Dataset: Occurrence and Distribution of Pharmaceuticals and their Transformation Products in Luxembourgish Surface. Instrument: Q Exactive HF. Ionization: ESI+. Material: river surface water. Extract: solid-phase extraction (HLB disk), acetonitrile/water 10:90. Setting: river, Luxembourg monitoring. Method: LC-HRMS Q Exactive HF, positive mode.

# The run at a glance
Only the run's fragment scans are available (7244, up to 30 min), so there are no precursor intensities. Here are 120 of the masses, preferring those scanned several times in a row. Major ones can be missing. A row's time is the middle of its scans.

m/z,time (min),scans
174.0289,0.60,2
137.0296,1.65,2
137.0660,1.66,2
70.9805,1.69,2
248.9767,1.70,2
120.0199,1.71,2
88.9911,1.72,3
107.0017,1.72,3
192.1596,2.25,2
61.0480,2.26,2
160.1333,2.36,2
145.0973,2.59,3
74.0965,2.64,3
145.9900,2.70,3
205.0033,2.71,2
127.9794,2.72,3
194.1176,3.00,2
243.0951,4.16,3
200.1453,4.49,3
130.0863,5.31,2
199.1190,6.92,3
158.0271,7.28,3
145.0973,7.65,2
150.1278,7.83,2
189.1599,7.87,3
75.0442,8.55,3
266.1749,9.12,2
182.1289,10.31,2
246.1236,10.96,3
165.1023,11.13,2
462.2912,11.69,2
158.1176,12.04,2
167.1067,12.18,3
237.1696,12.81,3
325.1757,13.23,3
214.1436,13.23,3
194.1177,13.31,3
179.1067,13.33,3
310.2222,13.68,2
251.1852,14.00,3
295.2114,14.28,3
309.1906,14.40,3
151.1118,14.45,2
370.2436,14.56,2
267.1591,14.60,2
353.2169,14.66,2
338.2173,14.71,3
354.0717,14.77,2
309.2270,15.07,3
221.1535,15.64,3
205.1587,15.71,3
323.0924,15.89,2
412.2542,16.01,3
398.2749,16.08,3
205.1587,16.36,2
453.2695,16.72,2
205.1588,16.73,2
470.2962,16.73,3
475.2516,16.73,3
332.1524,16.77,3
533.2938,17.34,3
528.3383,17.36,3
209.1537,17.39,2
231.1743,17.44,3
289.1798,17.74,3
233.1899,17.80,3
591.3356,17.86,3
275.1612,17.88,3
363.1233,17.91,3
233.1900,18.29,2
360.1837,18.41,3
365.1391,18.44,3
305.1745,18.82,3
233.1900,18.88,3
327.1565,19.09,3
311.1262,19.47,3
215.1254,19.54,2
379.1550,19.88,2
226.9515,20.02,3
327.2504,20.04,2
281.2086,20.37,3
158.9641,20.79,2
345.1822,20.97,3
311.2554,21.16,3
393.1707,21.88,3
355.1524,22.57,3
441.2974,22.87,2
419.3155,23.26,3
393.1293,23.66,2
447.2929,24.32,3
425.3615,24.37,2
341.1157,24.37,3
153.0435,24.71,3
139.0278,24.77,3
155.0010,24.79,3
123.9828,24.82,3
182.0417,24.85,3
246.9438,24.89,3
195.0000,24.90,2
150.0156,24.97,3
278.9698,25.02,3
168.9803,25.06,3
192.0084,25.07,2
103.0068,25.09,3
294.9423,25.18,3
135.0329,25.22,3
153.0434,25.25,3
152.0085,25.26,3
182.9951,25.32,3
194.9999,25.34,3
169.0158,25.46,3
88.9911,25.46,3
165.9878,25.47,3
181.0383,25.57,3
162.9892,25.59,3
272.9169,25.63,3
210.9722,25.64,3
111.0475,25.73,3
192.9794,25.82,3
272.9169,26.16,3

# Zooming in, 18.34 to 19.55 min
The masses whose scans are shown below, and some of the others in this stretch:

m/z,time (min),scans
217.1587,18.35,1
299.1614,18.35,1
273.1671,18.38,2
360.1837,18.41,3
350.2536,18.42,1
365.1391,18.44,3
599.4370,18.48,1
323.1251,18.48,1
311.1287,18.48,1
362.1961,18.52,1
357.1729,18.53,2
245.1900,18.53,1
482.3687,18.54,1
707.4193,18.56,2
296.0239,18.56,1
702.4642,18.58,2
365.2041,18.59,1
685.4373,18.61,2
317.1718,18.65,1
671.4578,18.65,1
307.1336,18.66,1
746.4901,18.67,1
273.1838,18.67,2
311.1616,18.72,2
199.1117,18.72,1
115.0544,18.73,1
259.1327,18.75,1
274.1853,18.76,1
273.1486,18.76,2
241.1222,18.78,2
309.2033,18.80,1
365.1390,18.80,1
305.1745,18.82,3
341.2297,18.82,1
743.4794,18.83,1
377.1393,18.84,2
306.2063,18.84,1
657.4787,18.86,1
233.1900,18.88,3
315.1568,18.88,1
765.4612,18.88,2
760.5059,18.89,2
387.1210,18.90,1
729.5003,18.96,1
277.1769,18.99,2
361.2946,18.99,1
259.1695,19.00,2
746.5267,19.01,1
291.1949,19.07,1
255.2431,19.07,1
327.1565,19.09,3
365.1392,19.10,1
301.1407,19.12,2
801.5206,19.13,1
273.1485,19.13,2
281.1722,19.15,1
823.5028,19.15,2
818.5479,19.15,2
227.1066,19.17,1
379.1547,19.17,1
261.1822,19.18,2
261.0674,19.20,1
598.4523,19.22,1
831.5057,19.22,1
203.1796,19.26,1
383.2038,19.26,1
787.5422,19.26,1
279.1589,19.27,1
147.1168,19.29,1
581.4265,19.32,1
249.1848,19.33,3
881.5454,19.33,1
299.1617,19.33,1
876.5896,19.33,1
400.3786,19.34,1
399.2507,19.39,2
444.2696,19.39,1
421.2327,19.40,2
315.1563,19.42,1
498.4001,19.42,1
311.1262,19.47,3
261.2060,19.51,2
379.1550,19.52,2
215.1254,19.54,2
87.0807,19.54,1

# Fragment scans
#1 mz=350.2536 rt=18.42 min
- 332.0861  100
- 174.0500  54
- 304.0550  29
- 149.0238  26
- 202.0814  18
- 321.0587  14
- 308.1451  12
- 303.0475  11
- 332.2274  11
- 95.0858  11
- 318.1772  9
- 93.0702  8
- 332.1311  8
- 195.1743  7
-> Low-mass fragments fit 95.0858 C7H11+, 93.0702 C7H9+.

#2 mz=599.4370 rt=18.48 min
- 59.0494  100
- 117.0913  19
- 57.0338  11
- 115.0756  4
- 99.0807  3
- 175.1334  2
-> [M+H]+, C30H62O11, CC(O)COC(C)COC(C)COC(C)COC(C)COC(C)COC(C)COC(C)COC(C)COC(C)CO, PPG (10) [level 2].
Peak formulas, by exact mass:
m/z 175.1334 C9H19O3+
m/z 117.0913 C6H13O2+
m/z 115.0756 C6H11O2+
m/z 99.0807 C6H11O+
m/z 59.0494 C3H7O+
m/z 57.0338 C3H5O+

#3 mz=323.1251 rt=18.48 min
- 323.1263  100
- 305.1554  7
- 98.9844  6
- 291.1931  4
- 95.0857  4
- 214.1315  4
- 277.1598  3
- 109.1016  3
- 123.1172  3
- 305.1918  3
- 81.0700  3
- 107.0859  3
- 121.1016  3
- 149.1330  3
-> Best ion formula, uncertain: C18H20NaO4+. Confidence 0.68.
Peak formulas, by exact mass:
m/z 323.1263 C18H20NaO4+ precursor
m/z 149.1330 C11H17+
m/z 123.1172 C9H15+
m/z 121.1016 C9H13+
m/z 109.1016 C8H13+
m/z 107.0859 C8H11+
m/z 95.0857 C7H11+
m/z 81.0700 C6H9+

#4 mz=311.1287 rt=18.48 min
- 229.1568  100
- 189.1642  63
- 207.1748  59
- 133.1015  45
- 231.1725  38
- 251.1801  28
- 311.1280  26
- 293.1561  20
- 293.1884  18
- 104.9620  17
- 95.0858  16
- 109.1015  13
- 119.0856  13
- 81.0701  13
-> Best ion formula, uncertain: C19H19O4+. A better scan would help confirm this.

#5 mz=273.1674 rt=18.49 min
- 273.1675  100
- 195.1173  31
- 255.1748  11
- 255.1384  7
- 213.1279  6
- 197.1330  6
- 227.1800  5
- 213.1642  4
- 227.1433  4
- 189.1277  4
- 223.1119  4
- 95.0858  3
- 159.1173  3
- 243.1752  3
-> Low-mass fragments fit 159.1173 C12H15+, 95.0858 C7H11+.

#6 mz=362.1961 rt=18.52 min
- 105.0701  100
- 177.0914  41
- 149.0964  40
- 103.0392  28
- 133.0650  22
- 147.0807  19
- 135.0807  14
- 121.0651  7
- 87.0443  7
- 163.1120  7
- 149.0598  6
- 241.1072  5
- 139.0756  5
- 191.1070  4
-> Composition C20H28NO5+; not identified further. Confidence 0.99.
Peak formulas, by exact mass:
m/z 241.1072 C12H17O5+
m/z 191.1070 C12H15O2+
m/z 177.0914 C11H13O2+
m/z 163.1120 C11H15O+
m/z 149.0964 C10H13O+
m/z 149.0598 C9H9O2+
m/z 147.0807 C10H11O+
m/z 139.0756 C8H11O2+
m/z 135.0807 C9H11O+
m/z 133.0650 C9H9O+
m/z 121.0651 C8H9O+
m/z 105.0701 C8H9+
m/z 103.0392 C4H7O3+
m/z 87.0443 C4H7O2+

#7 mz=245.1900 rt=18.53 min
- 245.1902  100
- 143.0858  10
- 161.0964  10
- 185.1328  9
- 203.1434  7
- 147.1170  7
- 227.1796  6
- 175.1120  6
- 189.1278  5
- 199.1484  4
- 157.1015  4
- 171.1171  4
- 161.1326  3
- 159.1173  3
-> Composition C17H25O+; not identified further. Confidence 0.99.
Peak formulas, by exact mass:
m/z 245.1902 C17H25O+ precursor
m/z 227.1796 C17H23+ loss of H2O
m/z 203.1434 C14H19O+ loss of C3H6
m/z 199.1484 C15H19+ loss of C2H6O
m/z 189.1278 C13H17O+ loss of C4H8
m/z 185.1328 C14H17+ loss of C3H8O
m/z 175.1120 C12H15O+ loss of C5H10
m/z 171.1171 C13H15+ loss of C4H10O
m/z 161.1326 C12H17+ loss of C5H8O
m/z 161.0964 C11H13O+ loss of C6H12
m/z 159.1173 C12H15+ loss of C5H10O
m/z 157.1015 C12H13+ loss of C5H12O
m/z 147.1170 C11H15+ loss of C6H10O
m/z 143.0858 C11H11+

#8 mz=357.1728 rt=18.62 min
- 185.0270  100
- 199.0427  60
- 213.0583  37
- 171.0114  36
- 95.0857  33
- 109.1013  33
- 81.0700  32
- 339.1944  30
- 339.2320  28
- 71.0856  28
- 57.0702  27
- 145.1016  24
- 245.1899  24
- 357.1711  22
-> Best ion formula, uncertain: C18H29O5S+. Confidence 0.65.
Peak formulas, by exact mass:
m/z 357.1711 C18H29O5S+ precursor
m/z 245.1899 C17H25O+
m/z 213.0583 C10H13O3S+
m/z 199.0427 C9H11O3S+
m/z 185.0270 C8H9O3S+
m/z 171.0114 C7H7O3S+
m/z 145.1016 C11H13+
m/z 109.1013 C8H13+
m/z 95.0857 C7H11+
m/z 81.0700 C6H9+
m/z 71.0856 C5H11+
m/z 57.0702 C4H9+

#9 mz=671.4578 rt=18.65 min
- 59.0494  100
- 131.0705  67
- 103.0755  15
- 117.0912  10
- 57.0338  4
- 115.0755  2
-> Composition C33H67O13+; not identified further. Another ion of the same compound would help confirm this. Confidence 0.92.
Peak formulas, by exact mass:
m/z 131.0705 C6H11O3+
m/z 117.0912 C6H13O2+
m/z 103.0755 C5H11O2+
m/z 59.0494 C3H7O+

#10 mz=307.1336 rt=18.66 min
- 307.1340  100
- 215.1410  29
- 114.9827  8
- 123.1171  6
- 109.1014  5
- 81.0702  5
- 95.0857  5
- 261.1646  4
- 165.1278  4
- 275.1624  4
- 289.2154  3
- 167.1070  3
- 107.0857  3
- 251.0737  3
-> Low-mass fragments fit 165.1278 C11H17O+, 123.1171 C9H15+, 109.1014 C8H13+, 107.0857 C8H11+, 95.0857 C7H11+, 81.0702 C6H9+.

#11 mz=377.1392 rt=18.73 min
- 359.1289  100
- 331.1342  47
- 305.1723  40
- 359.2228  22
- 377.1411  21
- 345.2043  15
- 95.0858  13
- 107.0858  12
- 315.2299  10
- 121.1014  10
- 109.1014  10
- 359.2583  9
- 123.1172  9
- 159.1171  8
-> Losses from the precursor: H2O to 359.1289, CH2O2 to 331.1342. Low-mass fragments fit 159.1171 C12H15+, 123.1172 C9H15+, 121.1014 C9H13+, 109.1014 C8H13+, 107.0858 C8H11+, 95.0858 C7H11+.

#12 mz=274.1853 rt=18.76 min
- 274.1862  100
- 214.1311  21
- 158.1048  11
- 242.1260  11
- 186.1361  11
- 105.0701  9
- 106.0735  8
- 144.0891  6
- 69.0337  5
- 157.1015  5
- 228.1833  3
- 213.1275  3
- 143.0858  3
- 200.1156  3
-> Low-mass fragments fit 69.0337 C4H5O+.

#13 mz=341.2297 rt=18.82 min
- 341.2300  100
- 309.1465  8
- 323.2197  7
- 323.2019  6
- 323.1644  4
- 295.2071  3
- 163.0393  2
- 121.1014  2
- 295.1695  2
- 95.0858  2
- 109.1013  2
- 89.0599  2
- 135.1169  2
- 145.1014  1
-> Losses from the precursor: H2O to 323.2197. Low-mass fragments fit 145.1014 C11H13+, 135.1169 C10H15+, 121.1014 C9H13+, 109.1013 C8H13+, 95.0858 C7H11+, 89.0599 C4H9O2+. Often a marker: 89.0599 (polyethylene glycol unit); isomers are possible.

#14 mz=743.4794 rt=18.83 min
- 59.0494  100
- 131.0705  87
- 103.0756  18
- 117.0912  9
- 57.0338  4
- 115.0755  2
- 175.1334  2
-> Tentative formulas, best first: C36H71O15+ 0.72; C37H67N4O11+ 0.08. Top candidate: [M+H]+ of C36H70O15. Assuming C36H71O15+: fragment formulas: 131.0705 C6H11O3+, 117.0912 C6H13O2+, 103.0756 C5H11O2+, 59.0494 C3H7O+.

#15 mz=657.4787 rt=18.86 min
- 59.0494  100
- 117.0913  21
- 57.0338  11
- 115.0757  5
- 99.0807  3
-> [M+H]+ of C33H68O12: PPG (11), CC(O)COC(C)COC(C)COC(C)COC(C)COC(C)COC(C)COC(C)COC(C)COC(C)COC(C)CO. Confidence 0.93. Class: Organooxygen compounds.
Ranked candidates for C33H68O12 [M+H]+:
PPG (11), CC(O)COC(C)COC(C)COC(C)COC(C)COC(C)COC(C)COC(C)COC(C)COC(C)COC(C)CO 0.93
none of these 0.07
Peak formulas, by exact mass:
m/z 117.0913 C6H13O2+
m/z 115.0757 C6H11O2+
m/z 59.0494 C3H7O+
m/z 57.0338 C3H5O+

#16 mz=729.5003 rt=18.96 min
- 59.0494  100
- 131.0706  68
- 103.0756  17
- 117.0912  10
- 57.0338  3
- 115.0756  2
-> Best ion formula, uncertain: C36H73O14+. Another ion of the same compound would help confirm this. Confidence 0.89.
Peak formulas, by exact mass:
m/z 131.0706 C6H11O3+
m/z 117.0912 C6H13O2+
m/z 103.0756 C5H11O2+
m/z 59.0494 C3H7O+

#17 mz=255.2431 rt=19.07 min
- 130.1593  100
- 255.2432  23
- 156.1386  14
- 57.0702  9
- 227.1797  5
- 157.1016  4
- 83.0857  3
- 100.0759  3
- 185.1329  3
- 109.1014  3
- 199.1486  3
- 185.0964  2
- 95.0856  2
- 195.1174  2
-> C15H31N2O+; most likely C15H30N2O as [M+H]+. No structure assigned. Confidence 0.94. Class: Organic carbonic acids and derivatives.
Ranked candidates for C15H30N2O [M+H]+:
1,1-dibutyl-3-cyclohexylurea, CCCCN(CCCC)C(=O)NC1CCCCC1 0.32
3-cyclohexyl-1,1-bis(2-methylpropyl)urea, CC(C)CN(CC(C)C)C(=O)NC1CCCCC1 0.17
none of these 0.51
Peak formulas, by exact mass:
m/z 255.2432 C15H31N2O+ precursor
m/z 156.1386 C9H18NO+ loss of C6H13N
m/z 130.1593 C8H20N+
m/z 57.0702 C4H9+

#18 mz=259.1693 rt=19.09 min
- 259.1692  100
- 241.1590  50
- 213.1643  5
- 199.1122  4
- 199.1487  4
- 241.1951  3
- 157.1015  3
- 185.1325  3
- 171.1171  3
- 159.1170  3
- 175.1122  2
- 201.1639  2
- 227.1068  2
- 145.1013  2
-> Composition C17H23O2+; not identified further. Confidence 0.99.
Peak formulas, by exact mass:
m/z 259.1692 C17H23O2+ precursor
m/z 241.1590 C17H21O+ loss of H2O
m/z 213.1643 C16H21+ loss of CH2O2
m/z 201.1639 C15H21+ loss of C2H2O2
m/z 199.1487 C15H19+ loss of C2H4O2
m/z 199.1122 C14H15O+ loss of C3H8O
m/z 185.1325 C14H17+ loss of C3H6O2
m/z 175.1122 C12H15O+ loss of C5H8O
m/z 171.1171 C13H15+ loss of C4H8O2
m/z 159.1170 C12H15+
m/z 157.1015 C12H13+
m/z 145.1013 C11H13+

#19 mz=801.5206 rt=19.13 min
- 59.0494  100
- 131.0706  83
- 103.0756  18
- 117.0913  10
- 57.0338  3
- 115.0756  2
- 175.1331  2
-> Low-mass fragments fit 131.0706 C6H11O3+, 117.0913 C6H13O2+, 103.0756 C5H11O2+, 59.0494 C3H7O+.

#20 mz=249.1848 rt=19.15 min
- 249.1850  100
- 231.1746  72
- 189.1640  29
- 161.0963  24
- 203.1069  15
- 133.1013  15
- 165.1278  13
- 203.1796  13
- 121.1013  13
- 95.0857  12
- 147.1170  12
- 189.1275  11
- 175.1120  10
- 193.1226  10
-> C16H25O2+; most likely C16H24O2 as [M+H]+. No structure assigned. Confidence 0.78.
Peak formulas, by exact mass:
m/z 249.1850 C16H25O2+ precursor
m/z 231.1746 C16H23O+ loss of H2O
m/z 203.1796 C15H23+ loss of CH2O2
m/z 193.1226 C12H17O2+ loss of C4H8
m/z 189.1640 C14H21+ loss of C2H4O2
m/z 189.1275 C13H17O+ loss of C3H8O
m/z 175.1120 C12H15O+ loss of C4H10O
m/z 165.1278 C11H17O+ loss of C5H8O
m/z 161.0963 C11H13O+ loss of C5H12O
m/z 147.1170 C11H15+
m/z 133.1013 C10H13+
m/z 121.1013 C9H13+
m/z 95.0857 C7H11+

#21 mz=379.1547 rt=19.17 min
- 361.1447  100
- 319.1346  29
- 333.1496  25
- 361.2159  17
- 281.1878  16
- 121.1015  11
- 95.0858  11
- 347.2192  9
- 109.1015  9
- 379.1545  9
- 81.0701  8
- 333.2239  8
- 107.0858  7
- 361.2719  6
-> Formula only (level 4): ion C23H23O5+; adduct uncertain.
Peak formulas, by exact mass:
m/z 379.1545 C23H23O5+ precursor
m/z 361.1447 C23H21O4+ loss of H2O
m/z 333.1496 C22H21O3+ loss of CH2O2
m/z 319.1346 C21H19O3+ loss of C2H4O2
m/z 121.1015 C9H13+
m/z 109.1015 C8H13+
m/z 107.0858 C8H11+
m/z 95.0858 C7H11+
m/z 81.0701 C6H9+

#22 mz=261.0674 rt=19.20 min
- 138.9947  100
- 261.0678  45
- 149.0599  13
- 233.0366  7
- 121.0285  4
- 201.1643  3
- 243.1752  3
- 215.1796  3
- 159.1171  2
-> C15H14ClO2+; most likely C15H13ClO2 as [M+H]+. No structure assigned. Confidence 1.00.
Peak formulas, by exact mass:
m/z 261.0678 C15H14ClO2+ precursor
m/z 233.0366 C13H10ClO2+ loss of C2H4
m/z 149.0599 C9H9O2+
m/z 138.9947 C7H4ClO+
m/z 121.0285 C7H5O2+

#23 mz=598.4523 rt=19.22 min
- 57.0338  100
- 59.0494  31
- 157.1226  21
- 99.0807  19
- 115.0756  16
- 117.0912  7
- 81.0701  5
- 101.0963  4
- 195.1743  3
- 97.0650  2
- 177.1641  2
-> C30H64NO10+; most likely C30H60O10 as [M+NH4]+. No structure assigned. Confidence 0.95. Class: Organooxygen compounds.
Ranked candidates for C30H60O10 [M+NH4]+:
C=CCOCC(C)OCC(C)OCC(C)OCC(C)OCC(C)OCC(C)OCC(C)OCC(C)OCC(C)O (in silico) 0.18
C=CCOC(C)COC(C)COC(C)COC(C)COC(C)COC(C)COC(C)COC(C)COC(C)CO (in silico) 0.05
none of these 0.77
Peak formulas, by exact mass:
m/z 157.1226 C9H17O2+
m/z 117.0912 C6H13O2+
m/z 115.0756 C6H11O2+
m/z 99.0807 C6H11O+
m/z 81.0701 C6H9+
m/z 59.0494 C3H7O+
m/z 57.0338 C3H5O+

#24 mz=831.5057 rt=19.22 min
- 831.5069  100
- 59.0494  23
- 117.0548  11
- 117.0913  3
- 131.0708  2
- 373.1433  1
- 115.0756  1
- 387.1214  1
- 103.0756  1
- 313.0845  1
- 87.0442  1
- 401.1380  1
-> Low-mass fragments fit 131.0708 C6H11O3+, 117.0913 C6H13O2+, 117.0548 C5H9O3+, 59.0494 C3H7O+.

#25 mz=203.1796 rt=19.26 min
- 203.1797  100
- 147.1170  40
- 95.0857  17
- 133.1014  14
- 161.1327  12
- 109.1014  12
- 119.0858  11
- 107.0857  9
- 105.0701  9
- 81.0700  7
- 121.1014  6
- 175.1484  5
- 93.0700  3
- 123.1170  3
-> Composition C15H23+; not identified further. Confidence 1.00.
Peak formulas, by exact mass:
m/z 203.1797 C15H23+ precursor
m/z 175.1484 C13H19+ loss of C2H4
m/z 161.1327 C12H17+ loss of C3H6
m/z 147.1170 C11H15+ loss of C4H8
m/z 133.1014 C10H13+ loss of C5H10
m/z 123.1170 C9H15+ loss of C6H8
m/z 121.1014 C9H13+ loss of C6H10
m/z 119.0858 C9H11+ loss of C6H12
m/z 109.1014 C8H13+ loss of C7H10
m/z 107.0857 C8H11+ loss of C7H12
m/z 105.0701 C8H9+ loss of C7H14
m/z 95.0857 C7H11+
m/z 93.0700 C7H9+
m/z 81.0700 C6H9+

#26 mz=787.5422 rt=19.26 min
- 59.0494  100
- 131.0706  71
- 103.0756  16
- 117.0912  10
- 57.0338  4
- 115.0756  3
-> Low-mass fragments fit 131.0706 C6H11O3+, 117.0912 C6H13O2+, 103.0756 C5H11O2+, 59.0494 C3H7O+.

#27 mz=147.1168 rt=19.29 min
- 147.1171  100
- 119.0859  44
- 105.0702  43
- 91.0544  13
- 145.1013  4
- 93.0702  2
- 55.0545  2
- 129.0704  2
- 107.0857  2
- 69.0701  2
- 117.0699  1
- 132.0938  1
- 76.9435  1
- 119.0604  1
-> Composition C11H15+; not identified further. Confidence 1.00.
Peak formulas, by exact mass:
m/z 147.1171 C11H15+ precursor
m/z 119.0859 C9H11+ loss of C2H4
m/z 107.0857 C8H11+ loss of C3H4
m/z 105.0702 C8H9+ loss of C3H6
m/z 93.0702 C7H9+ loss of C4H6
m/z 91.0544 C7H7+ loss of C4H8
m/z 69.0701 C5H9+ loss of C6H6
m/z 55.0545 C4H7+ loss of C7H8

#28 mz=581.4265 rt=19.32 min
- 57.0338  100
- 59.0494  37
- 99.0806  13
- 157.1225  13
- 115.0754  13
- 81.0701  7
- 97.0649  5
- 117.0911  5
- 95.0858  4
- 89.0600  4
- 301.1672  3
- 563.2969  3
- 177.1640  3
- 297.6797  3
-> C30H61O10+; most likely C30H60O10 as [M+H]+. No structure assigned. Confidence 0.73. Class: Organooxygen compounds.
Ranked candidates:
C=CCOCC(C)OCC(C)OCC(C)OCC(C)OCC(C)OCC(C)OCC(C)OCC(C)OCC(C)O as [M+H]+ (in silico) 0.09
PPG (10), CC(O)COC(C)COC(C)COC(C)COC(C)COC(C)COC(C)COC(C)COC(C)COC(C)CO as [M+H-H2O]+ 0.09
C=CCOC(C)COC(C)COC(C)COC(C)COC(C)COC(C)COC(C)COC(C)COC(C)CO as [M+H]+ (in silico) 0.05
C=CCOCC(C)OCC(C)OCC(C)OCC(C)O as [2M+H]+ 0.05
none of these 0.72
Peak formulas, by exact mass:
m/z 157.1225 C9H17O2+
m/z 117.0911 C6H13O2+
m/z 115.0754 C6H11O2+
m/z 99.0806 C6H11O+
m/z 97.0649 C6H9O+
m/z 95.0858 C7H11+
m/z 89.0600 C4H9O2+
m/z 81.0701 C6H9+
m/z 59.0494 C3H7O+
m/z 57.0338 C3H5O+

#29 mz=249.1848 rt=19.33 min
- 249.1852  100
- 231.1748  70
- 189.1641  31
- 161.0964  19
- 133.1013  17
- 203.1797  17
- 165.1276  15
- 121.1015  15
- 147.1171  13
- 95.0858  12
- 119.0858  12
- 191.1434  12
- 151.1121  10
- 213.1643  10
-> Composition C16H25O2+; not identified further. Confidence 1.00.
Peak formulas, by exact mass:
m/z 249.1852 C16H25O2+ precursor
m/z 231.1748 C16H23O+ loss of H2O
m/z 213.1643 C16H21+ loss of 2 H2O
m/z 203.1797 C15H23+ loss of CH2O2
m/z 191.1434 C13H19O+ loss of C3H6O
m/z 189.1641 C14H21+ loss of C2H4O2
m/z 165.1276 C11H17O+ loss of C5H8O
m/z 161.0964 C11H13O+ loss of C5H12O
m/z 151.1121 C10H15O+ loss of C6H10O
m/z 147.1171 C11H15+
m/z 133.1013 C10H13+
m/z 121.1015 C9H13+
m/z 119.0858 C9H11+
m/z 95.0858 C7H11+

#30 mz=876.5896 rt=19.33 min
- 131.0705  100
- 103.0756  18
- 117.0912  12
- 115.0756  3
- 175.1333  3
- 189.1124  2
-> Low-mass fragments fit 131.0705 C6H11O3+, 117.0912 C6H13O2+, 103.0756 C5H11O2+.

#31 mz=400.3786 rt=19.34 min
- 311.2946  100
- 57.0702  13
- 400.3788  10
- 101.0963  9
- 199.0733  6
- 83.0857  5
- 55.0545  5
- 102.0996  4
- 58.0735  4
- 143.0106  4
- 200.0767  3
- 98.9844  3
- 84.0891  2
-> Tentatively 2-hydroxyethyl-dimethyl-(2-octadecanoyloxyethyl)azanium, CCCCCCCCCCCCCCCCCC(=O)OCC[N+](C)(C)CCO or a related isomer (C24H50NO3, [M]+). Confidence 0.52.
Peak formulas, by exact mass:
m/z 400.3788 C24H50NO3+ precursor
m/z 311.2946 C20H39O2+ loss of C4H11NO
m/z 101.0963 C6H13O+
m/z 83.0857 C6H11+
m/z 57.0702 C4H9+
m/z 55.0545 C4H7+

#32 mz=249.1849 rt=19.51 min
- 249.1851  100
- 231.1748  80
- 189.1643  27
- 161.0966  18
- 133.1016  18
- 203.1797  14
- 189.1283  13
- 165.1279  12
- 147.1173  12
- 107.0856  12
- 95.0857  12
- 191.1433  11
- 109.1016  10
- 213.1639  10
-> C16H25O2+; most likely C16H24O2 as [M+H]+. No structure assigned. Confidence 0.79.
Peak formulas, by exact mass:
m/z 249.1851 C16H25O2+ precursor
m/z 231.1748 C16H23O+ loss of H2O
m/z 213.1639 C16H21+ loss of 2 H2O
m/z 203.1797 C15H23+ loss of CH2O2
m/z 191.1433 C13H19O+ loss of C3H6O
m/z 189.1643 C14H21+ loss of C2H4O2
m/z 189.1283 C13H17O+ loss of C3H8O
m/z 165.1279 C11H17O+ loss of C5H8O
m/z 161.0966 C11H13O+ loss of C5H12O
m/z 147.1173 C11H15+
m/z 133.1016 C10H13+
m/z 109.1016 C8H13+
m/z 107.0856 C8H11+
m/z 95.0857 C7H11+

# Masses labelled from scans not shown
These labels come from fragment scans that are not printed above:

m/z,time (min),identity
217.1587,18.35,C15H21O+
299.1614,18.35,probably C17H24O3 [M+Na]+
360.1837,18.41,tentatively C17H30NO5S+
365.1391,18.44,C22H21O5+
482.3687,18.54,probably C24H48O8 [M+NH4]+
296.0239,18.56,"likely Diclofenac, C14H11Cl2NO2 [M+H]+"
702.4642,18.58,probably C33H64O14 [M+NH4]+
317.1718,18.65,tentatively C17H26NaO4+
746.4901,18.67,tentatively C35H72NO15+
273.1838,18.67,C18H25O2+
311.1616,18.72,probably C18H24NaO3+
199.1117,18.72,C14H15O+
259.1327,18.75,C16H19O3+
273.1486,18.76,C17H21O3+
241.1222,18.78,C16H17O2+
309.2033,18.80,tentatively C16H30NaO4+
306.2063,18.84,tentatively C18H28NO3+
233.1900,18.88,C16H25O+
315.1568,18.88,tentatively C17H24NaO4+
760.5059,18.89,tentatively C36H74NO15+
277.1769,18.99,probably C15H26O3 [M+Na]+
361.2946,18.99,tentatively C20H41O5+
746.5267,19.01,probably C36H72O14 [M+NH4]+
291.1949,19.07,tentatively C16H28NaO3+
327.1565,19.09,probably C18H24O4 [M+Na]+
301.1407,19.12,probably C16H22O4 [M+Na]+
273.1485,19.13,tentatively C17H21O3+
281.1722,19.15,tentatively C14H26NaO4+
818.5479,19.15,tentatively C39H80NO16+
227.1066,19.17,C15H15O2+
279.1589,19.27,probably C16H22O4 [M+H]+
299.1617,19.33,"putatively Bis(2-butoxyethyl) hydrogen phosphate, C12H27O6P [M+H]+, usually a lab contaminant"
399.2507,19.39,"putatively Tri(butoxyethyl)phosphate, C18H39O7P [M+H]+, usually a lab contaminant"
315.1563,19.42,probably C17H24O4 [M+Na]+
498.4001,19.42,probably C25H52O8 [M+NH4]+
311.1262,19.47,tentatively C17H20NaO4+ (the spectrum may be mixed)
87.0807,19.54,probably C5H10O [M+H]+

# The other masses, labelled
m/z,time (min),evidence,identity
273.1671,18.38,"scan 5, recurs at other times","unassigned (perhaps background, or a peak's tail)"
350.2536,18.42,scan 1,unassigned
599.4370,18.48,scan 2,"putatively PPG (10), C30H62O11 [M+H]+, usually a lab contaminant"
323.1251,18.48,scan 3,tentatively C18H20NaO4+
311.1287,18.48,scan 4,tentatively C19H19O4+
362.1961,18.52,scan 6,C20H28NO5+
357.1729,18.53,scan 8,tentatively C18H29O5S+
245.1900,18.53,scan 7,C17H25O+
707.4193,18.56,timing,probably [M+Na]+ of the molecule that gives 702.4642 (C33H64O14)
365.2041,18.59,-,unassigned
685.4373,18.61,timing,probably [M+H]+ of the molecule that gives 702.4642 (C33H64O14)
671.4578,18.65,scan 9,probably C33H67O13+
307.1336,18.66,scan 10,unassigned
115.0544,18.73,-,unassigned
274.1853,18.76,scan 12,unassigned
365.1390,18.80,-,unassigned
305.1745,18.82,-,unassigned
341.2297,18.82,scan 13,unassigned
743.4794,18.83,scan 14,unassigned
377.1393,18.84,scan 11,unassigned
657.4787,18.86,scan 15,"PPG (11), C33H68O12 [M+H]+, usually a lab contaminant"
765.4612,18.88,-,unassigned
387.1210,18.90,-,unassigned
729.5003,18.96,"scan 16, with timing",probably [M+H]+ of the molecule that gives 746.5267 (C36H72O14)
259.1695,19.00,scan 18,C17H23O2+
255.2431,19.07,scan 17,probably C15H30N2O [M+H]+
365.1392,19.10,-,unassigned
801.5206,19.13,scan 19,unassigned
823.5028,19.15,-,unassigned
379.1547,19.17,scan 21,C23H23O5+
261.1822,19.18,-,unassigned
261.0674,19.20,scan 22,probably C15H13ClO2 [M+H]+
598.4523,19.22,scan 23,probably C30H60O10 [M+NH4]+
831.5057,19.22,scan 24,unassigned
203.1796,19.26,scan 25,C15H23+
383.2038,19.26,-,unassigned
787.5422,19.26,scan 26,unassigned
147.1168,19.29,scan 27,C11H15+
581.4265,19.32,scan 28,probably C30H60O10 [M+H]+
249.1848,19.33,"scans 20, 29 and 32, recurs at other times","probably C16H24O2 [M+H]+ (perhaps background, or a peak's tail)"
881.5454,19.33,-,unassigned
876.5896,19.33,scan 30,unassigned
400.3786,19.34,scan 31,"tentatively 2-hydroxyethyl-dimethyl-(2-octadecanoyloxyethyl)azanium or an isomer, C24H50NO3 [M]+, usually a lab contaminant"
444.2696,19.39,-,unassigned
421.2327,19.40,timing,"probably [M+Na]+ of the molecule that gives 399.2507 (putatively Tri(butoxyethyl)phosphate), usually a lab contaminant"
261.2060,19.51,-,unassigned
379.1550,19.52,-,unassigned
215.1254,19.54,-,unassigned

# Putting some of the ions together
- At 18.58 min, 3 masses probably come from one molecule, C33H64O14: 702.4642 [M+NH4]+, 685.4373 [M+H]+ and 707.4193 [M+Na]+.
- At 19.01 min, 2 masses probably come from one molecule, C36H72O14: 746.5267 [M+NH4]+ and 729.5003 [M+H]+.
- At 19.39 min, 2 masses probably come from one molecule, putatively Tri(butoxyethyl)phosphate (C18H39O7P), usually a lab contaminant: 399.2507 [M+H]+ and 421.2327 [M+Na]+.